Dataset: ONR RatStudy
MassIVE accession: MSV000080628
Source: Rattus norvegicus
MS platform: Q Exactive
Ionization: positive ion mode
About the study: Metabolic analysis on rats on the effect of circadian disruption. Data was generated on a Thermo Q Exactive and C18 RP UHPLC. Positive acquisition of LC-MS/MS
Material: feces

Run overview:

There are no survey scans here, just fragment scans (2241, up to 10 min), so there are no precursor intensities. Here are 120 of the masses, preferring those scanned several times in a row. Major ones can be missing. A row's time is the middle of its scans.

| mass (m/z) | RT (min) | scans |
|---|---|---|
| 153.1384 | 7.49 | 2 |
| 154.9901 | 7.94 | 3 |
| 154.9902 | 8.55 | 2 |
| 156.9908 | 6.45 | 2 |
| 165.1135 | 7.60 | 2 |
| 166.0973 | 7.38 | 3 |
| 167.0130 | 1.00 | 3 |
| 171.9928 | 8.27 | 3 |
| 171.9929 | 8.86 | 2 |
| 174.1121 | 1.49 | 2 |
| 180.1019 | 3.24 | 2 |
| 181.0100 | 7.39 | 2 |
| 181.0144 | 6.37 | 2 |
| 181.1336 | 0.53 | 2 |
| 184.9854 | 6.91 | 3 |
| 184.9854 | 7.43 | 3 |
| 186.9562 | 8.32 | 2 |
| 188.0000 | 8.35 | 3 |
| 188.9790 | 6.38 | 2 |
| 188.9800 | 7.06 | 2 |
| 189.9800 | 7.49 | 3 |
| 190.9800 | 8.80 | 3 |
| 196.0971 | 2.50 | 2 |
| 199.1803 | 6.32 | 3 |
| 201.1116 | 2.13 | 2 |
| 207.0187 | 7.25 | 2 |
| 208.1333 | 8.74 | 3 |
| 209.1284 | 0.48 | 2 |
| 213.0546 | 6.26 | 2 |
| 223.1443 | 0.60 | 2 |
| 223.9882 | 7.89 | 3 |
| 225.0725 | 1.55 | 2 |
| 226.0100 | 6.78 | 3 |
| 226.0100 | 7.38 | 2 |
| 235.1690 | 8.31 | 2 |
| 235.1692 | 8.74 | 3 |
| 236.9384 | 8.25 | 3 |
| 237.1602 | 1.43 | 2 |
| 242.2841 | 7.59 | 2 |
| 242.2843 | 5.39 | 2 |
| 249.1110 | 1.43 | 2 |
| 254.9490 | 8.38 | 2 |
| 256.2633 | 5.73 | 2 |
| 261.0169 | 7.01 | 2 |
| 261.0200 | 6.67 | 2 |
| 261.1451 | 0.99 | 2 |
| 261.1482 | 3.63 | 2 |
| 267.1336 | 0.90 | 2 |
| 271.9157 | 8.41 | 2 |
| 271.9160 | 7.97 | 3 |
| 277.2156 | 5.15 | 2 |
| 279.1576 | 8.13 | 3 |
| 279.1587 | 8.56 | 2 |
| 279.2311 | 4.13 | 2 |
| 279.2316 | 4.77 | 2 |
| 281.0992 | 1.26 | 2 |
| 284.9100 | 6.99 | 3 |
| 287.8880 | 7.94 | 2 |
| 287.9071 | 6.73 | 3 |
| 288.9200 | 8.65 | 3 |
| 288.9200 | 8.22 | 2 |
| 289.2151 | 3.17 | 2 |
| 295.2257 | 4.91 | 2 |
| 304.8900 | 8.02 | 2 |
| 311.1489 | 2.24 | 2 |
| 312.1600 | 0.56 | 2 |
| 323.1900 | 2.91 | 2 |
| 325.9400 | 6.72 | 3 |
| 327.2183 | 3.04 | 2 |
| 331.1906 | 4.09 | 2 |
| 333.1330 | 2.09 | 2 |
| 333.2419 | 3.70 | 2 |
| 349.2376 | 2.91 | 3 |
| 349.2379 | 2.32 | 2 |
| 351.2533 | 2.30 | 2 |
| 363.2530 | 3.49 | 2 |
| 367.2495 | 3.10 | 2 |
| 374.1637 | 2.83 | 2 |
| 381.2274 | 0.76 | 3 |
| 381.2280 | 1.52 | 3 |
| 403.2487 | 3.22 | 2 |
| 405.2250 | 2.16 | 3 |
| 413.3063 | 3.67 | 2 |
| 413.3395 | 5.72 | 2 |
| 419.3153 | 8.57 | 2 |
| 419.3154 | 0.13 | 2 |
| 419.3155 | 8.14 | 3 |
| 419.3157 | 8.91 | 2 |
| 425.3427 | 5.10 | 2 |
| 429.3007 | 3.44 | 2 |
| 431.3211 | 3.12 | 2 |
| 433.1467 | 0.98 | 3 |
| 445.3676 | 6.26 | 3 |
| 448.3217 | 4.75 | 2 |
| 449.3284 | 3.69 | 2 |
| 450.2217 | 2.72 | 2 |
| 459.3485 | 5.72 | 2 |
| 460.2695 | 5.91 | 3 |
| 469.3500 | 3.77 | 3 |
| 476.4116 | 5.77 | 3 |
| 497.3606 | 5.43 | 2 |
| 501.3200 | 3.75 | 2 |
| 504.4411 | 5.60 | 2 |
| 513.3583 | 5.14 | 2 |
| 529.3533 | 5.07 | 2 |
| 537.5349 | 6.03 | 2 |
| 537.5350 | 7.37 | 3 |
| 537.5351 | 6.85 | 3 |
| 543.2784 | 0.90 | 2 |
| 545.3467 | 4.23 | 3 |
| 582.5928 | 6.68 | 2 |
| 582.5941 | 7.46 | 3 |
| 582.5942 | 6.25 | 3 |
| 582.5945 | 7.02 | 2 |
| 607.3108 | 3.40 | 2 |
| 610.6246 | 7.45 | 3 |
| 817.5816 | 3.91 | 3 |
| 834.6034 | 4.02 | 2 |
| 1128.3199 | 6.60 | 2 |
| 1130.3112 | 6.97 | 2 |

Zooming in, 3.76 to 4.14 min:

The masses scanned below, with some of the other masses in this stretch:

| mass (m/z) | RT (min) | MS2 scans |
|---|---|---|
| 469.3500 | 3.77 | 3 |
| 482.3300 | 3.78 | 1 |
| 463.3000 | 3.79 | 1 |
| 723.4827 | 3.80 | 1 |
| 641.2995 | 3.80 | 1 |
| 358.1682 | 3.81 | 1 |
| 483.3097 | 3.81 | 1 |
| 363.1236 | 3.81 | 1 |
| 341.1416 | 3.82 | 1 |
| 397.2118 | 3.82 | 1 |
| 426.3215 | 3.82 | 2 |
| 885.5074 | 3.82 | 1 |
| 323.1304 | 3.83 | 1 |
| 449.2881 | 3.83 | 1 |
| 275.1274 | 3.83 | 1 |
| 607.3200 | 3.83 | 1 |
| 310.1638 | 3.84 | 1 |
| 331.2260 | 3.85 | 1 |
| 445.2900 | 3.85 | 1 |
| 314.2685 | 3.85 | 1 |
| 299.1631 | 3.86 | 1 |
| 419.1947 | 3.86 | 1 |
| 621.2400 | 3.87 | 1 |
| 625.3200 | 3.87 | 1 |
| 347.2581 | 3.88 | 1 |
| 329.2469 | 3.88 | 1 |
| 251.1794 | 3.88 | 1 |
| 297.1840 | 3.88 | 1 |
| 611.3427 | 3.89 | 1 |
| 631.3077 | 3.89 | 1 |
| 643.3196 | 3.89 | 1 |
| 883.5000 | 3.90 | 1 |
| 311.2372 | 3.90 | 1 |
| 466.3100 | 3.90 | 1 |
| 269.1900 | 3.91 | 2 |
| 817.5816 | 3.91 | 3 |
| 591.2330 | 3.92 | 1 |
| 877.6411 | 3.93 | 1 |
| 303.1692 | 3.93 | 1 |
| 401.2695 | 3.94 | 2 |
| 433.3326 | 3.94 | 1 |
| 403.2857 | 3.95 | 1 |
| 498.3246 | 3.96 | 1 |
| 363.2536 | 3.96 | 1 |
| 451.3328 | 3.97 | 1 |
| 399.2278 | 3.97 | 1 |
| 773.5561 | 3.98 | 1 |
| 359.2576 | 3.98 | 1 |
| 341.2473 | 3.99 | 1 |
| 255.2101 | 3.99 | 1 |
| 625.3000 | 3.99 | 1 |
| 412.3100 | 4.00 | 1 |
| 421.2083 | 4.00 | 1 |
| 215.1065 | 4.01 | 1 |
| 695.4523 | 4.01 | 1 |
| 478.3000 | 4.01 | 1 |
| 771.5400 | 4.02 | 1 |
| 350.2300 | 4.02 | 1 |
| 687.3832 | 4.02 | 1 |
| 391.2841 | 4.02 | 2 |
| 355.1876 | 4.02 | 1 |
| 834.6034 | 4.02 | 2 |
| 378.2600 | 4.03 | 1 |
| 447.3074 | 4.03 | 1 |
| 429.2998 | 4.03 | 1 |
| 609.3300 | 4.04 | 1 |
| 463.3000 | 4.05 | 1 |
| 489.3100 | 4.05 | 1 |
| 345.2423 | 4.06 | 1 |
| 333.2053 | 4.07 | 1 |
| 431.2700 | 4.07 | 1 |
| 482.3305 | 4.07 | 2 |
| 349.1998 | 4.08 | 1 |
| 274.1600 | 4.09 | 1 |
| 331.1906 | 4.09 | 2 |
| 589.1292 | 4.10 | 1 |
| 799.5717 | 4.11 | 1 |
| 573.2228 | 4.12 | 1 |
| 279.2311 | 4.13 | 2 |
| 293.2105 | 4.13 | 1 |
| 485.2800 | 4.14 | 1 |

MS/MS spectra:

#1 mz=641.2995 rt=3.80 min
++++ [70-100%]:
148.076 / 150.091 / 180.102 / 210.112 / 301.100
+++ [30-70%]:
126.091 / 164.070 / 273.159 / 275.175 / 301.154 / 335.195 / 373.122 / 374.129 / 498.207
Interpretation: No confident match or formula.

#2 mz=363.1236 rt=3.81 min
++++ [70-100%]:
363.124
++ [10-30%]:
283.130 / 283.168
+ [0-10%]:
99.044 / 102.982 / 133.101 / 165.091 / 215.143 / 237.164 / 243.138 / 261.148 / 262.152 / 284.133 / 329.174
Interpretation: Likely formula C17H24O5S ([M+Na]+, ion C17H24NaO5S+). This ion alone may not settle the call.
Peak formulas, by exact mass: 99.044 = C5H7O2+; 102.982 = CH4NaO2S+; 133.101 = C10H13+; 165.091 = C10H13O2+; 215.143 = C15H19O+; 261.148 = C16H21O3+; 283.130 = C16H20NaO3+ (loss of CH4O2S); 283.168 = C17H24NaO2+ (loss of SO3); 363.124 = C17H24NaO5S+ precursor

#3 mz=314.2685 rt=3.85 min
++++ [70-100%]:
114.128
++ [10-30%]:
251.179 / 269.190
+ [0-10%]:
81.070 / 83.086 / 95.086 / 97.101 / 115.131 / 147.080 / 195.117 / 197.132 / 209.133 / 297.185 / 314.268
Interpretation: Tentative composition C18H36NO3+.
Peak formulas, by exact mass: 95.086 = C7H11+; 114.128 = C7H16N+; 314.268 = C18H36NO3+ precursor

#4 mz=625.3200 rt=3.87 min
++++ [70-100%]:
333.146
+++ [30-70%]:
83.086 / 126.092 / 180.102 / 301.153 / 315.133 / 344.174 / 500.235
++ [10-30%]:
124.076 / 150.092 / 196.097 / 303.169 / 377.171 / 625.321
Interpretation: Likely formula C33H44N4O8 ([M+H]+, ion C33H45N4O8+). Class: Tetrapyrroles and derivatives. This scan alone may not settle the call.
Peak formulas, by exact mass: 83.086 = C6H11+; 124.076 = C7H10NO+; 126.092 = C7H12NO+; 150.092 = C9H12NO+; 180.102 = C10H14NO2+; 196.097 = C10H14NO3+; 301.153 = C17H21N2O3+; 303.169 = C17H23N2O3+; 315.133 = C17H19N2O4+; 333.146 = C17H21N2O5+; 377.171 = C19H25N2O6+; 625.321 = C33H45N4O8+ precursor

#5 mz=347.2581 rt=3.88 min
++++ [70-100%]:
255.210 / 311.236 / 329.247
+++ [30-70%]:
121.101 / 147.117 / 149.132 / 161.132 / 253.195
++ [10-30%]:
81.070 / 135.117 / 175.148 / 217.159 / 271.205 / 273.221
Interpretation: Ion formula C22H35O3+; adduct and structure open. Class: Steroids and steroid derivatives.
Ranked candidates: CC1C(=O)OC2CC3C4CCC5CC(O)CCC5(C)C4CCC3(C)C21 as [M+H]+ 0.13; Dinordeoxycholic acid, CC(C(=O)O)C1CCC2C3CCC4CC(O)CCC4(C)C3CC(O)C12C as [M+H-H2O]+ 0.06; Bis-nor-chenodeoxycholic-acid, CC(C(=O)O)C1CCC2C3C(O)CC4CC(O)CCC4(C)C3CCC12C as [M+H-H2O]+ 0.04; something else 0.77
Peak formulas, by exact mass: 81.070 = C6H9+; 135.117 = C10H15+; 147.117 = C11H15+; 149.132 = C11H17+; 161.132 = C12H17+; 175.148 = C13H19+; 217.159 = C15H21O+; 253.195 = C19H25+; 255.210 = C19H27+ (loss of C3H8O3); 271.205 = C19H27O+ (loss of C3H8O2); 273.221 = C19H29O+ (loss of C3H6O2); 311.236 = C22H31O+ (loss of 2 H2O); 329.247 = C22H33O2+ (loss of H2O)

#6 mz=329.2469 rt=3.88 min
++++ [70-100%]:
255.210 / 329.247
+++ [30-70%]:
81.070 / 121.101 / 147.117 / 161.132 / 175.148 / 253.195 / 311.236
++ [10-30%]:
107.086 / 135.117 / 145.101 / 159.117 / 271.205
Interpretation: Ion formula C22H33O2+; adduct and structure open. Class: Steroids and steroid derivatives.
Peak formulas, by exact mass: 81.070 = C6H9+; 107.086 = C8H11+; 135.117 = C10H15+; 145.101 = C11H13+; 147.117 = C11H15+; 159.117 = C12H15+; 161.132 = C12H17+; 175.148 = C13H19+; 253.195 = C19H25+ (loss of C3H8O2); 255.210 = C19H27+ (loss of C3H6O2); 271.205 = C19H27O+ (loss of C3H6O); 311.236 = C22H31O+ (loss of H2O); 329.247 = C22H33O2+ precursor

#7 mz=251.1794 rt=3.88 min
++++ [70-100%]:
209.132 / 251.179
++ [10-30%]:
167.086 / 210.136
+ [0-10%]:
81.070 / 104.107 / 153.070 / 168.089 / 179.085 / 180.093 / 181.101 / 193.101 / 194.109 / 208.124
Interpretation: Ion formula C19H23+; adduct and structure open.
Peak formulas, by exact mass: 167.086 = C13H11+ (loss of C6H12); 181.101 = C14H13+ (loss of C5H10); 209.132 = C16H17+ (loss of C3H6); 251.179 = C19H23+ precursor

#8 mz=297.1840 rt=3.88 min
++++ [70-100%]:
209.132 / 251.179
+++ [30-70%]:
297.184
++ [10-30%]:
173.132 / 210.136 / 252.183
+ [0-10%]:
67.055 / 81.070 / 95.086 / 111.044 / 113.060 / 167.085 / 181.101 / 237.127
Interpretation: Likely formula C20H24O2 ([M+H]+, ion C20H25O2+).
Ranked candidates for C20H24O2 [M+H]+: CC(C)c1ccc2c(c1)CCC1C3=C(CCC21C)C(=O)OC3 0.44; something else 0.56
Peak formulas, by exact mass: 67.055 = C5H7+; 81.070 = C6H9+; 95.086 = C7H11+; 111.044 = C6H7O2+; 113.060 = C6H9O2+; 167.085 = C13H11+; 173.132 = C13H17+; 181.101 = C14H13+; 209.132 = C16H17+ (loss of C4H8O2); 237.127 = C17H17O+ (loss of C3H8O); 251.179 = C19H23+ (loss of CH2O2); 297.184 = C20H25O2+ precursor

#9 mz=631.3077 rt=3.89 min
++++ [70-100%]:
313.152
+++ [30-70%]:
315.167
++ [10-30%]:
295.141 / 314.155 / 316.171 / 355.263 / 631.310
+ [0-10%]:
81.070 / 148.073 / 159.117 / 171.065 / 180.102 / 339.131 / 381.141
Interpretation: Tentative composition C33H44N4NaO7+.
Peak formulas, by exact mass: 81.070 = C6H9+; 148.073 = C7H11NNaO+; 159.117 = C12H15+; 171.065 = C8H11O4+; 180.102 = C10H14NO2+; 355.263 = C24H35O2+; 631.310 = C33H44N4NaO7+ precursor

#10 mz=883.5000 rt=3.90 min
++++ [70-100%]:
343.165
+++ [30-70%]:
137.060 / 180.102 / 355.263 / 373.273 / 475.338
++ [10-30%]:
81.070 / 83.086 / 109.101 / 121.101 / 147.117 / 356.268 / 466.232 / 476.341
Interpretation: Fragments with one fitting formula: 147.117 C11H15+, 109.101 C8H13+, 83.086 C6H11+, 81.070 C6H9+.

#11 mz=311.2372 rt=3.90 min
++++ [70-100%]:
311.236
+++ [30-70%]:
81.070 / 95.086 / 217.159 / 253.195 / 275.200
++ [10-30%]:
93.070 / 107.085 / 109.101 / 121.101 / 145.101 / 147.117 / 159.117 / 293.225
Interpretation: Tentative composition C22H31O+. This scan alone may not settle the call.
Peak formulas, by exact mass: 81.070 = C6H9+; 93.070 = C7H9+; 95.086 = C7H11+; 107.085 = C8H11+; 109.101 = C8H13+; 145.101 = C11H13+; 147.117 = C11H15+; 159.117 = C12H15+; 217.159 = C15H21O+ (loss of C7H10); 253.195 = C19H25+ (loss of C3H6O); 293.225 = C22H29+ (loss of H2O); 311.236 = C22H31O+ precursor

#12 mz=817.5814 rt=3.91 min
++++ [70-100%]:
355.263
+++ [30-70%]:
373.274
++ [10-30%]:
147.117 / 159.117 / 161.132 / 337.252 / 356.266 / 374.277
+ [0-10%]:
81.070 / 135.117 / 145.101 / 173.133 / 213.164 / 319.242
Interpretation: Ion formula C48H81O10+; adduct and structure open. Class: Steroids and steroid derivatives.
Peak formulas, by exact mass: 81.070 = C6H9+; 135.117 = C10H15+; 145.101 = C11H13+; 147.117 = C11H15+; 159.117 = C12H15+; 161.132 = C12H17+; 173.133 = C13H17+; 213.164 = C16H21+; 319.242 = C24H31+; 337.252 = C24H33O+; 355.263 = C24H35O2+; 373.274 = C24H37O3+

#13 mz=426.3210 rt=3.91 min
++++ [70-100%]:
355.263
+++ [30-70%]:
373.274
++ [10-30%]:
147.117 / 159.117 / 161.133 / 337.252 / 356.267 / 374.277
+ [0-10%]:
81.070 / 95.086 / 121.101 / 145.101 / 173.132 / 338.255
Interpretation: Formula C24H40O5, ion [M+NH4]+. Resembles cholic acid (CC(CCC(=O)O)C1CCC2C3C(O)CC4CC(O)CCC4(C)C3CC(O)C12C) but not peak for peak; possibly an isomer. Belongs to Steroids and steroid derivatives.
Peak formulas, by exact mass: 81.070 = C6H9+; 95.086 = C7H11+; 145.101 = C11H13+; 147.117 = C11H15+; 159.117 = C12H15+; 161.133 = C12H17+; 173.132 = C13H17+; 337.252 = C24H33O+; 355.263 = C24H35O2+; 373.274 = C24H37O3+ (loss of 2 H2O + NH3)

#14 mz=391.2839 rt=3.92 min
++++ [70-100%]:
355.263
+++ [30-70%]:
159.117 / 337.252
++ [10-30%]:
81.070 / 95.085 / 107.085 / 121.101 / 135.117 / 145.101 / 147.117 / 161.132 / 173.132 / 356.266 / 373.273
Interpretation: Likely formula C24H38O4 ([M+H]+, ion C24H39O4+). Class: Steroids and steroid derivatives.
Ranked candidates for C24H38O4 [M+H]+: 3beta,6beta-Dihydroxychol-4-en-24-oic Acid, CC(CCC(=O)O)C1CCC2C3CC(O)C4=CC(O)CCC4(C)C3CCC12C 0.06; 3beta,7beta-Dihydroxychol-5-en-24-oic Acid, CC(CCC(=O)O)C1CCC2C3C(O)C=C4CC(O)CCC4(C)C3CCC12C 0.06; something else 0.88
Peak formulas, by exact mass: 81.070 = C6H9+; 95.085 = C7H11+; 107.085 = C8H11+; 135.117 = C10H15+; 145.101 = C11H13+; 147.117 = C11H15+; 159.117 = C12H15+; 161.132 = C12H17+; 173.132 = C13H17+; 337.252 = C24H33O+ (loss of 3 H2O); 355.263 = C24H35O2+ (loss of 2 H2O); 373.273 = C24H37O3+ (loss of H2O)

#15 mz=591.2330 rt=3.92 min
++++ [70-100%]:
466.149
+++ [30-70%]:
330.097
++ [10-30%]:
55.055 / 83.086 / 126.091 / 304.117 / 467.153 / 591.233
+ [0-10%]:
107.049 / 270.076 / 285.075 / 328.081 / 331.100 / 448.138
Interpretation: Fragments with one fitting formula: 83.086 C6H11+, 55.055 C4H7+.

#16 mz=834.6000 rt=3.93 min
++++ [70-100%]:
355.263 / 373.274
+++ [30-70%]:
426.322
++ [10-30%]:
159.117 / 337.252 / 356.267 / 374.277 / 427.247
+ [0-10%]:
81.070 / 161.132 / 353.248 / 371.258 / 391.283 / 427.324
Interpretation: Fragments with one fitting formula: 161.132 C12H17+, 159.117 C12H15+, 81.070 C6H9+.

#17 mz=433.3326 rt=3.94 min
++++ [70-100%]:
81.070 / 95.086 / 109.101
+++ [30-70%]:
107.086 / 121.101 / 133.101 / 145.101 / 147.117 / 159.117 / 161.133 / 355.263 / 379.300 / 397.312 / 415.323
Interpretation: Ion formula C27H45O4+; adduct and structure open. Class: Steroids and steroid derivatives.
Ranked candidates: 3beta,4beta-dihydroxycholest-5-en-26-oate, CC(CCCC(C)C1CCC2C3CC=C4C(O)C(O)CCC4(C)C3CCC12C)C(=O)O as [M+H]+ 0.05; trihydroxycholestanoic acid, CC(CCCC(C)C1CCC2C3C(O)CC4CC(O)CCC4(C)C3CC(O)C12C)C(=O)O as [M+H-H2O]+ 0.04; CC(CCCC(C)C1CC(O)C2C3C(O)CC4CC(O)CCC4(C)C3CCC12C)C(=O)O as [M+H-H2O]+ 0.03; CC(CCCC(C)C1C(O)CC2C3C(O)CC4CC(O)CCC4(C)C3CCC21C)C(=O)O as [M+H-H2O]+ 0.03; something else 0.85
Peak formulas, by exact mass: 81.070 = C6H9+; 95.086 = C7H11+; 107.086 = C8H11+; 109.101 = C8H13+; 133.101 = C10H13+; 145.101 = C11H13+; 147.117 = C11H15+; 159.117 = C12H15+; 161.133 = C12H17+; 355.263 = C24H35O2+; 379.300 = C27H39O+ (loss of 3 H2O); 397.312 = C27H41O2+ (loss of 2 H2O); 415.323 = C27H43O3+ (loss of H2O)

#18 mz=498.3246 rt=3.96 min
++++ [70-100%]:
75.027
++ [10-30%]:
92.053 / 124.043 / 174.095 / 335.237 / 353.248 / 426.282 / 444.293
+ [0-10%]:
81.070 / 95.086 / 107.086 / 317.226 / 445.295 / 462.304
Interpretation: Likely formula C27H47NO5S ([M+H]+, ion C27H48NO5S+). Class: Steroids and steroid derivatives.
Ranked candidates for C27H47NO5S [M+H]+: CSCCNC(=O)CCC(C)C1CCC2C3C(O)C(O)C4CC(O)CCC4(C)C3CC(O)C12C (in silico) 0.14; CSCCNC(=O)CCC(C)C1CCC2C3C(O)CC4(O)CC(O)CCC4(C)C3CC(O)C12C (in silico) 0.03; something else 0.83
Peak formulas, by exact mass: 75.027 = C3H7S+; 81.070 = C6H9+; 92.053 = C3H10NS+; 95.086 = C7H11+; 107.086 = C8H11+; 124.043 = C3H10NO2S+; 174.095 = C8H16NOS+; 317.226 = C24H29+; 335.237 = C24H31O+; 353.248 = C24H33O2+; 426.282 = C27H40NOS+; 444.293 = C27H42NO2S+ (loss of 3 H2O); 462.304 = C27H44NO3S+ (loss of 2 H2O)

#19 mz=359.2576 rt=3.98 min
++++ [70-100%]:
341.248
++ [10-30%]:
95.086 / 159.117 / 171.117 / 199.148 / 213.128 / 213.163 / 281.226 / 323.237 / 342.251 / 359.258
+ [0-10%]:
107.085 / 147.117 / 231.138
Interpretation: Ion formula C23H35O3+; adduct and structure open. Class: Steroids and steroid derivatives.
Peak formulas, by exact mass: 95.086 = C7H11+; 107.085 = C8H11+; 147.117 = C11H15+; 159.117 = C12H15+; 171.117 = C13H15+; 199.148 = C15H19+; 213.128 = C15H17O+; 213.163 = C16H21+; 231.138 = C15H19O2+; 281.226 = C21H29+ (loss of C2H6O3); 323.237 = C23H31O+ (loss of 2 H2O); 341.248 = C23H33O2+ (loss of H2O); 359.258 = C23H35O3+ precursor

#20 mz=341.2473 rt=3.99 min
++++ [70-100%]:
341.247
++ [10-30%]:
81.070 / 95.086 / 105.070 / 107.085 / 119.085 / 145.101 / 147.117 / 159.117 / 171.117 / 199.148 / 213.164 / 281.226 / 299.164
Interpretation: Ion formula C23H33O2+; adduct and structure open. Class: Steroids and steroid derivatives.
Peak formulas, by exact mass: 81.070 = C6H9+; 95.086 = C7H11+; 105.070 = C8H9+; 107.085 = C8H11+; 119.085 = C9H11+; 145.101 = C11H13+; 147.117 = C11H15+; 159.117 = C12H15+; 171.117 = C13H15+; 199.148 = C15H19+; 213.164 = C16H21+; 281.226 = C21H29+ (loss of C2H4O2); 341.247 = C23H33O2+ precursor

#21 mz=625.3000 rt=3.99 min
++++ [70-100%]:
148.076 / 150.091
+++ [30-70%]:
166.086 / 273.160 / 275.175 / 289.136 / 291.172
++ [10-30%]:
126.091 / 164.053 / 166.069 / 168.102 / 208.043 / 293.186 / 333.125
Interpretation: Likely formula C33H44N4O6S ([M+H]+, ion C33H45N4O6S+). Class: Tetrapyrroles and derivatives.
Peak formulas, by exact mass: 126.091 = C7H12NO+; 148.076 = C9H10NO+; 150.091 = C9H12NO+; 164.053 = C9H10NS+; 166.069 = C9H12NS+; 166.086 = C9H12NO2+; 168.102 = C9H14NO2+; 208.043 = C10H10NO2S+; 273.160 = C16H21N2O2+; 275.175 = C16H23N2O2+; 289.136 = C16H21N2OS+; 291.172 = C16H23N2O3+; 293.186 = C16H25N2O3+

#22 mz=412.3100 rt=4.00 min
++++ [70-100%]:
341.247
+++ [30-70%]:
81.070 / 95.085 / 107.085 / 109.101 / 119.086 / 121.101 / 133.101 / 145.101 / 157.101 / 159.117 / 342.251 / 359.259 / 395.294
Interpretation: Fragments with one fitting formula: 159.117 C12H15+, 157.101 C12H13+, 145.101 C11H13+, 133.101 C10H13+, 119.086 C9H11+, 109.101 C8H13+, 107.085 C8H11+, 95.085 C7H11+, 81.070 C6H9+.

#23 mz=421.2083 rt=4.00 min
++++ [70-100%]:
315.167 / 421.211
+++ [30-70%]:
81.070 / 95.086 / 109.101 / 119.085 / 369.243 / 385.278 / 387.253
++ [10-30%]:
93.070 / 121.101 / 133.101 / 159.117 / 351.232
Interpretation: Likely formula C23H30N2O4 ([M+Na]+, ion C23H30N2NaO4+). This ion alone may not settle the call.
Peak formulas, by exact mass: 81.070 = C6H9+; 93.070 = C7H9+; 95.086 = C7H11+; 109.101 = C8H13+; 119.085 = C9H11+; 133.101 = C10H13+; 159.117 = C12H15+; 315.167 = C16H24N2NaO3+; 421.211 = C23H30N2NaO4+ precursor

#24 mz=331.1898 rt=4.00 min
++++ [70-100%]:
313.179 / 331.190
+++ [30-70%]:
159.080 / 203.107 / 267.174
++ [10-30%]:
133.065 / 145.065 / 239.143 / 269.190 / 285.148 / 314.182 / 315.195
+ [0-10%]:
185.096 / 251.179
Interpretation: Ion formula C20H27O4+; adduct and structure open. Class: Prenol lipids.
Peak formulas, by exact mass: 133.065 = C9H9O+; 145.065 = C10H9O+; 159.080 = C11H11O+; 185.096 = C13H13O+; 203.107 = C13H15O2+; 239.143 = C17H19O+ (loss of C3H8O3); 251.179 = C19H23+ (loss of CH4O4); 267.174 = C19H23O+ (loss of CH2O2 + H2O); 269.190 = C19H25O+ (loss of CH2O3); 285.148 = C18H21O3+ (loss of C2H6O); 313.179 = C20H25O3+ (loss of H2O); 331.190 = C20H27O4+ precursor

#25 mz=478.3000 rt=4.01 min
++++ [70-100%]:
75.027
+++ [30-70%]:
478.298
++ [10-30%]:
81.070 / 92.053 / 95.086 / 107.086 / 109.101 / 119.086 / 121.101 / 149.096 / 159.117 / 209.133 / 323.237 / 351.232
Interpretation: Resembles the [M+H]+ spectrum of a known compound (CSCCNC1CCC2(C)C(C1)CC(O)C1C2CC(O)C2(C)C(C(C)CCC(=O)O)CCC12, m/z 482.3299); the precursor differs by -H4. 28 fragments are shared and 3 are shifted. Ion C27H44NO4S+, neutral C27H43NO4S. Treat the relationship as a lead only.
Peak formulas, by exact mass: 75.027 = C3H7S+; 81.070 = C6H9+; 92.053 = C3H10NS+; 95.086 = C7H11+; 107.086 = C8H11+; 109.101 = C8H13+; 119.086 = C9H11+; 159.117 = C12H15+; 209.133 = C16H17+; 351.232 = C24H31O2+; 478.298 = C27H44NO4S+ precursor

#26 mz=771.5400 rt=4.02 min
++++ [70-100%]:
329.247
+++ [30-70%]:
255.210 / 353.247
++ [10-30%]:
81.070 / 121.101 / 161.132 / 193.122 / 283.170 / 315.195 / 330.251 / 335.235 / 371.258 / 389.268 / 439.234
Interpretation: Fragments with one fitting formula: 161.132 C12H17+, 81.070 C6H9+.

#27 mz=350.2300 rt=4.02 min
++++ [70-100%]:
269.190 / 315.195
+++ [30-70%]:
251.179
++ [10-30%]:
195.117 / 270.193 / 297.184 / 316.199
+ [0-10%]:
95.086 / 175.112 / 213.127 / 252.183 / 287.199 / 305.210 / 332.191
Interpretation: [M+NH4]+ of C20H28O4; a weak lead is CC(C)(O)c1ccc2c(c1)C(O)CC1C(C)(C(=O)O)CCCC21C or something close to it.
Ranked candidates for C20H28O4 [M+NH4]+: CC(C)(O)c1ccc2c(c1)C(O)CC1C(C)(C(=O)O)CCCC21C 0.28; CC(CO)c1ccc2c(c1)C(O)CC1C(C)(C(=O)O)CCCC21C 0.12; 1beta,7beta-Dihydroxydehydroabietic acid, CC(C)c1ccc2c(c1)C(O)CC1C(C)(C(=O)O)CCC(O)C21C 0.05; CC(C)(O)c1ccc2c(c1)CCC1C(C)(C(=O)O)CCC(O)C21C 0.03; CC(O)(CO)c1ccc2c(c1)CCC1C(C)(C(=O)O)CCCC21C 0.03; something else 0.49
Peak formulas, by exact mass: 95.086 = C7H11+; 175.112 = C12H15O+; 251.179 = C19H23+; 269.190 = C19H25O+; 287.199 = C19H27O2+ (loss of CH5NO2); 297.184 = C20H25O2+ (loss of 2 H2O + NH3); 305.210 = C19H29O3+ (loss of CH3NO); 315.195 = C20H27O3+ (loss of H2O + NH3)

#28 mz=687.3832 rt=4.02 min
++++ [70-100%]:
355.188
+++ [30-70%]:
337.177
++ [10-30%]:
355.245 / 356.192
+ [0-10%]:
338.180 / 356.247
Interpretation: Appears at about the same time as scan 27, and the two masses fit one molecule, C20H28O4, as [M+NH4]+ there and [2M+Na]+ here. So this ion is probably C40H56NaO8+.
Peak formulas, by exact mass: 337.177 = C20H26NaO3+; 355.188 = C20H28NaO4+; 355.245 = C18H36NaO5+

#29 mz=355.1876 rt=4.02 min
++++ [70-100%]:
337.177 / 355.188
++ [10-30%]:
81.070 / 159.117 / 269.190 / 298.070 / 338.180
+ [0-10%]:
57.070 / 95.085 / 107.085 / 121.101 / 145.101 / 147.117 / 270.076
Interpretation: Appears at about the same time as scan 27, and the two masses fit one molecule, C20H28O4, as [M+NH4]+ there and [M+Na]+ here. That would make the ion C20H28NaO4+.
Peak formulas, by exact mass: 57.070 = C4H9+; 81.070 = C6H9+; 95.085 = C7H11+; 107.085 = C8H11+; 145.101 = C11H13+; 147.117 = C11H15+; 159.117 = C12H15+; 269.190 = C19H25O+ (loss of CH3NaO3); 337.177 = C20H26NaO3+ (loss of H2O); 355.188 = C20H28NaO4+ precursor

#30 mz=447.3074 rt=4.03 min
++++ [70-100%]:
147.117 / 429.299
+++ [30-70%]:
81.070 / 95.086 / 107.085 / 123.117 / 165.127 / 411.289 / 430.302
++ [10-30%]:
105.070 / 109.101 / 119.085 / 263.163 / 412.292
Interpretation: Ion formula C27H43O5+; adduct and structure open.
Peak formulas, by exact mass: 81.070 = C6H9+; 95.086 = C7H11+; 105.070 = C8H9+; 107.085 = C8H11+; 109.101 = C8H13+; 119.085 = C9H11+; 123.117 = C9H15+; 147.117 = C11H15+; 165.127 = C11H17O+; 263.163 = C16H23O3+; 411.289 = C27H39O3+ (loss of 2 H2O); 429.299 = C27H41O4+ (loss of H2O)

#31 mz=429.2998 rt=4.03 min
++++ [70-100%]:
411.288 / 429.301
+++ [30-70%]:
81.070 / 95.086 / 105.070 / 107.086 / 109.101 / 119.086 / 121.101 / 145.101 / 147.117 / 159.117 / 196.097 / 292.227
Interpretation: Level 3: related to the [M+H-H2O]+ ion of Gitoxigenin, CC12CCC(O)CC1CCC1C2CCC2(C)C(C3=CC(=O)OC3)C(O)CC12O, with +C4H8 (+56.0626 Da). (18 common, 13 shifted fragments) Ion formula C27H41O4+. The scaffold is a hypothesis.
Peak formulas, by exact mass: 81.070 = C6H9+; 95.086 = C7H11+; 105.070 = C8H9+; 107.086 = C8H11+; 109.101 = C8H13+; 119.086 = C9H11+; 145.101 = C11H13+; 147.117 = C11H15+; 159.117 = C12H15+; 411.288 = C27H39O3+ (loss of H2O); 429.301 = C27H41O4+ precursor

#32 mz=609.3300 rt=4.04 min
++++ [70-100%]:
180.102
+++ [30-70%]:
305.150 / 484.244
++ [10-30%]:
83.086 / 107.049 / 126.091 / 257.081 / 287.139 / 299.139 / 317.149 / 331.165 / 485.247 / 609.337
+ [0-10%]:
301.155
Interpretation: Likely formula C33H44N4O7 ([M+H]+, ion C33H45N4O7+). This scan alone may not settle the call.
Peak formulas, by exact mass: 83.086 = C6H11+; 107.049 = C7H7O+; 126.091 = C7H12NO+; 180.102 = C10H14NO2+; 287.139 = C16H19N2O3+; 299.139 = C17H19N2O3+; 301.155 = C17H21N2O3+; 305.150 = C16H21N2O4+; 317.149 = C17H21N2O4+; 331.165 = C18H23N2O4+; 484.244 = C26H34N3O6+

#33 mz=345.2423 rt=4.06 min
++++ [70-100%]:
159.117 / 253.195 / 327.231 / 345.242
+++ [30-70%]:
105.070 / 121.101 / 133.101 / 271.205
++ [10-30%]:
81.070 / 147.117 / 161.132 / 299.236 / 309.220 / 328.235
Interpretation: Ion formula C22H33O3+; adduct and structure open.
Peak formulas, by exact mass: 81.070 = C6H9+; 105.070 = C8H9+; 133.101 = C10H13+; 147.117 = C11H15+; 159.117 = C12H15+; 161.132 = C12H17+; 253.195 = C19H25+ (loss of C3H8O3); 271.205 = C19H27O+ (loss of C3H6O2); 299.236 = C21H31O+ (loss of CH2O2); 309.220 = C22H29O+ (loss of 2 H2O); 327.231 = C22H31O2+ (loss of H2O); 345.242 = C22H33O3+ precursor

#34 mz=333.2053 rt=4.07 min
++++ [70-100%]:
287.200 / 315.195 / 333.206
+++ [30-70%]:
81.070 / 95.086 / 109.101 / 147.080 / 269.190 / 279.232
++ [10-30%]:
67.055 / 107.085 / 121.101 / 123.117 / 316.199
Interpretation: Likely formula C20H28O4 ([M+H]+, ion C20H29O4+).
Ranked candidates for C20H28O4 [M+H]+: C=C1C(=O)C23CCC4C(C)(C(=O)O)CCCC4(C)C2CCC1(O)C3 0.12; CC(C)(O)c1ccc2c(c1)C(O)CC1C(C)(C(=O)O)CCCC21C 0.08; 9-Hydroxy-15-oxokaur-16-en-19-oic acid, C=C1C(=O)C23CCC4C(C)(C(=O)O)CCCC4(C)C2(O)CCC1C3 0.07; C=C1C(=O)C23CCC4C(C)(C(=O)O)CCCC4(C)C2C(O)CC1C3 0.04; CC1(C(=O)O)CCCC2(C)C3CCC4(O)CC3(C=C4C=O)CCC12 0.03; something else 0.66
Peak formulas, by exact mass: 67.055 = C5H7+; 81.070 = C6H9+; 95.086 = C7H11+; 107.085 = C8H11+; 109.101 = C8H13+; 123.117 = C9H15+; 147.080 = C10H11O+; 269.190 = C19H25O+ (loss of CH2O2 + H2O); 287.200 = C19H27O2+ (loss of CH2O2); 315.195 = C20H27O3+ (loss of H2O); 333.206 = C20H29O4+ precursor

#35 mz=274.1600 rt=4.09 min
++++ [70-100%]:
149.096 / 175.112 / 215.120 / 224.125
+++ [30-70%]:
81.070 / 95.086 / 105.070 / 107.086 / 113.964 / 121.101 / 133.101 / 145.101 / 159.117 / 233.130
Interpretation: Fragments with one fitting formula: 107.086 C8H11+, 95.086 C7H11+, 81.070 C6H9+.

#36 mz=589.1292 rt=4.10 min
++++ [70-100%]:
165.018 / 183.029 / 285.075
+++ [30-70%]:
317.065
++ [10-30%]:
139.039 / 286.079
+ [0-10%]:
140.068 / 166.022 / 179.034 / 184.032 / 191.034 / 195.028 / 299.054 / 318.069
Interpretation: Tentative formulas, best first: C26H25N2O14+, score 0.10.

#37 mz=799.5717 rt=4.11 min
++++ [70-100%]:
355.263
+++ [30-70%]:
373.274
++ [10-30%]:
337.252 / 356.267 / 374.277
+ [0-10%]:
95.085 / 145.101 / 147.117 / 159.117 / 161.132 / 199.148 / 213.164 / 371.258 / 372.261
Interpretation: Ion formula C48H79O9+; adduct and structure open. This ion alone may not settle the call.
Peak formulas, by exact mass: 95.085 = C7H11+; 145.101 = C11H13+; 147.117 = C11H15+; 159.117 = C12H15+; 161.132 = C12H17+; 199.148 = C15H19+; 213.164 = C16H21+; 337.252 = C24H33O+; 355.263 = C24H35O2+; 371.258 = C24H35O3+; 373.274 = C24H37O3+

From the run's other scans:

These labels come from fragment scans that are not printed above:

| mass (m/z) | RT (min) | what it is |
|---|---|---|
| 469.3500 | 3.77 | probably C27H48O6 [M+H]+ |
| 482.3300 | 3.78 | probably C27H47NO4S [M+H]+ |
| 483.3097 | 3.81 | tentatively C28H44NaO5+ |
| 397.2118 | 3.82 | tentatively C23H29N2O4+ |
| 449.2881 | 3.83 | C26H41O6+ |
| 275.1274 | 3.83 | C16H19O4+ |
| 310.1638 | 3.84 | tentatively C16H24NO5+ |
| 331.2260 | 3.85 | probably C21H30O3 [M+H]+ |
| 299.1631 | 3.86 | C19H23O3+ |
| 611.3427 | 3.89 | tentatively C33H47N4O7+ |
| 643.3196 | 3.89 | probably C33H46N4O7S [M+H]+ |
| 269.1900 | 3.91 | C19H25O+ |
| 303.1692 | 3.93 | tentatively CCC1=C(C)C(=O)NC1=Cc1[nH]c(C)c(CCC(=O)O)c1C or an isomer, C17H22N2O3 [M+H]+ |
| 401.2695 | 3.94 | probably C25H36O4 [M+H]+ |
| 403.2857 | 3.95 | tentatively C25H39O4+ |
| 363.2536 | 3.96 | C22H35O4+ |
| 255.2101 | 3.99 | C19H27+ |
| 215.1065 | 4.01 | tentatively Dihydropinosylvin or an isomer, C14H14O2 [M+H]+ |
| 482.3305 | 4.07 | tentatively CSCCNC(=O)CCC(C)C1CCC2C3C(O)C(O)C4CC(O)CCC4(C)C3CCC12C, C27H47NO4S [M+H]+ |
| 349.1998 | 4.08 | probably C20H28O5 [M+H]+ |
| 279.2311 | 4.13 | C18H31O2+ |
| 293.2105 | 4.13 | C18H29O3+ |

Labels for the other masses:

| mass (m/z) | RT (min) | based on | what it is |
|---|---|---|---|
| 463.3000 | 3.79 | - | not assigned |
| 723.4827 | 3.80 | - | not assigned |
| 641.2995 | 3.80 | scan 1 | not assigned |
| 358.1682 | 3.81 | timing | probably [M+NH4]+ of the molecule that gives 363.1236 (C17H24O5S) |
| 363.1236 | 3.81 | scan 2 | probably C17H24O5S [M+Na]+ |
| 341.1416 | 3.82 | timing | probably [M+H]+ of the molecule that gives 363.1236 (C17H24O5S) |
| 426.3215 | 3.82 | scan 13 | tentatively cholic acid or an isomer, C24H40O5 [M+NH4]+ |
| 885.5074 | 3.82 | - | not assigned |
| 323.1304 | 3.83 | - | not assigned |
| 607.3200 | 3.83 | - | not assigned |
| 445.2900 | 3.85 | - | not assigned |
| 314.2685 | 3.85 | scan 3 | tentatively C18H36NO3+ |
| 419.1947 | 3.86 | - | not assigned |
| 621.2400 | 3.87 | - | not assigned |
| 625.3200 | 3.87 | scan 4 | probably C33H44N4O8 [M+H]+ |
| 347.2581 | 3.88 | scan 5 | C22H35O3+ |
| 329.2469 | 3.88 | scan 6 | C22H33O2+ |
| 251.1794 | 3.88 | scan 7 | C19H23+ |
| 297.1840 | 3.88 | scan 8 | probably C20H24O2 [M+H]+ |
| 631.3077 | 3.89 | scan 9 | tentatively C33H44N4NaO7+ |
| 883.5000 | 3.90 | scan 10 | not assigned |
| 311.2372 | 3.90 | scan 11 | tentatively C22H31O+ |
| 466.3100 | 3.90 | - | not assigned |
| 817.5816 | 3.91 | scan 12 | C48H81O10+ |
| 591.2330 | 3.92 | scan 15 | not assigned |
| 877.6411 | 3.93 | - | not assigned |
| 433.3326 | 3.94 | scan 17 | C27H45O4+ |
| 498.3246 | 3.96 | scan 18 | probably C27H47NO5S [M+H]+ |
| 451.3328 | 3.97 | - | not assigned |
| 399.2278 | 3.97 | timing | probably [M+H]+ of the molecule that gives 421.2083 (C23H30N2O4) |
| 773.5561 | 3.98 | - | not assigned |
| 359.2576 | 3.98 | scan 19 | C23H35O3+ |
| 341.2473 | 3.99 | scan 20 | C23H33O2+ |
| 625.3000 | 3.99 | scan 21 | probably C33H44N4O6S [M+H]+ |
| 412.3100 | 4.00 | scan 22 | not assigned |
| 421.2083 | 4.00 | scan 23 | probably C23H30N2O4 [M+Na]+ |
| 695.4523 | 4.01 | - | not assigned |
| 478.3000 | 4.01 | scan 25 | probably C27H43NO4S [M+H]+ |
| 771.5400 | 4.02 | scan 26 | not assigned |
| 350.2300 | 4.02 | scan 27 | tentatively CC(C)(O)c1ccc2c(c1)C(O)CC1C(C)(C(=O)O)CCCC21C or an isomer, C20H28O4 [M+NH4]+ |
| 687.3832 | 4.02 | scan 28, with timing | probably [2M+Na]+ of the molecule that gives 350.2300 (C20H28O4) |
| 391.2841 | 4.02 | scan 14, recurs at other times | probably C24H38O4 [M+H]+ (perhaps background, or a peak's tail) |
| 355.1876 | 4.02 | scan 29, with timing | probably [M+Na]+ of the molecule that gives 350.2300 (C20H28O4) |
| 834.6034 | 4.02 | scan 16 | not assigned |
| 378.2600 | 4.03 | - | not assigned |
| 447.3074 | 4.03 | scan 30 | C27H43O5+ |
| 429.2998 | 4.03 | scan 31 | C27H41O4+ |
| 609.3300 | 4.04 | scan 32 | probably C33H44N4O7 [M+H]+ |
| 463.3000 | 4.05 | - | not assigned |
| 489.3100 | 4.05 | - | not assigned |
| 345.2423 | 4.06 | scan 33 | C22H33O3+ |
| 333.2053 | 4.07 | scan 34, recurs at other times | probably C20H28O4 [M+H]+ (perhaps background, or a peak's tail) |
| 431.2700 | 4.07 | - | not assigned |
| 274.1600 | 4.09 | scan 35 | not assigned |
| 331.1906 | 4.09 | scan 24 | C20H27O4+ |
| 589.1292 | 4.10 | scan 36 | not assigned |
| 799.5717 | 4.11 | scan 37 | probably C48H79O9+ |
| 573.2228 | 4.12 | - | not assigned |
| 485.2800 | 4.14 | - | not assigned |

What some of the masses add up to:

- At 3.81 min, 3 masses probably come from one molecule, C17H24O5S: 363.1236 [M+Na]+, 341.1416 [M+H]+ and 358.1682 [M+NH4]+.
- At 4.00 min, 2 masses probably come from one molecule, C23H30N2O4: 421.2083 [M+Na]+ and 399.2278 [M+H]+.
- At 4.02 min, 3 masses probably come from one molecule, tentatively CC(C)(O)c1ccc2c(c1)C(O)CC1C(C)(C(=O)O)CCCC21C or an isomer (C20H28O4): 350.2300 [M+NH4]+, 355.1876 [M+Na]+ and 687.3832 [2M+Na]+.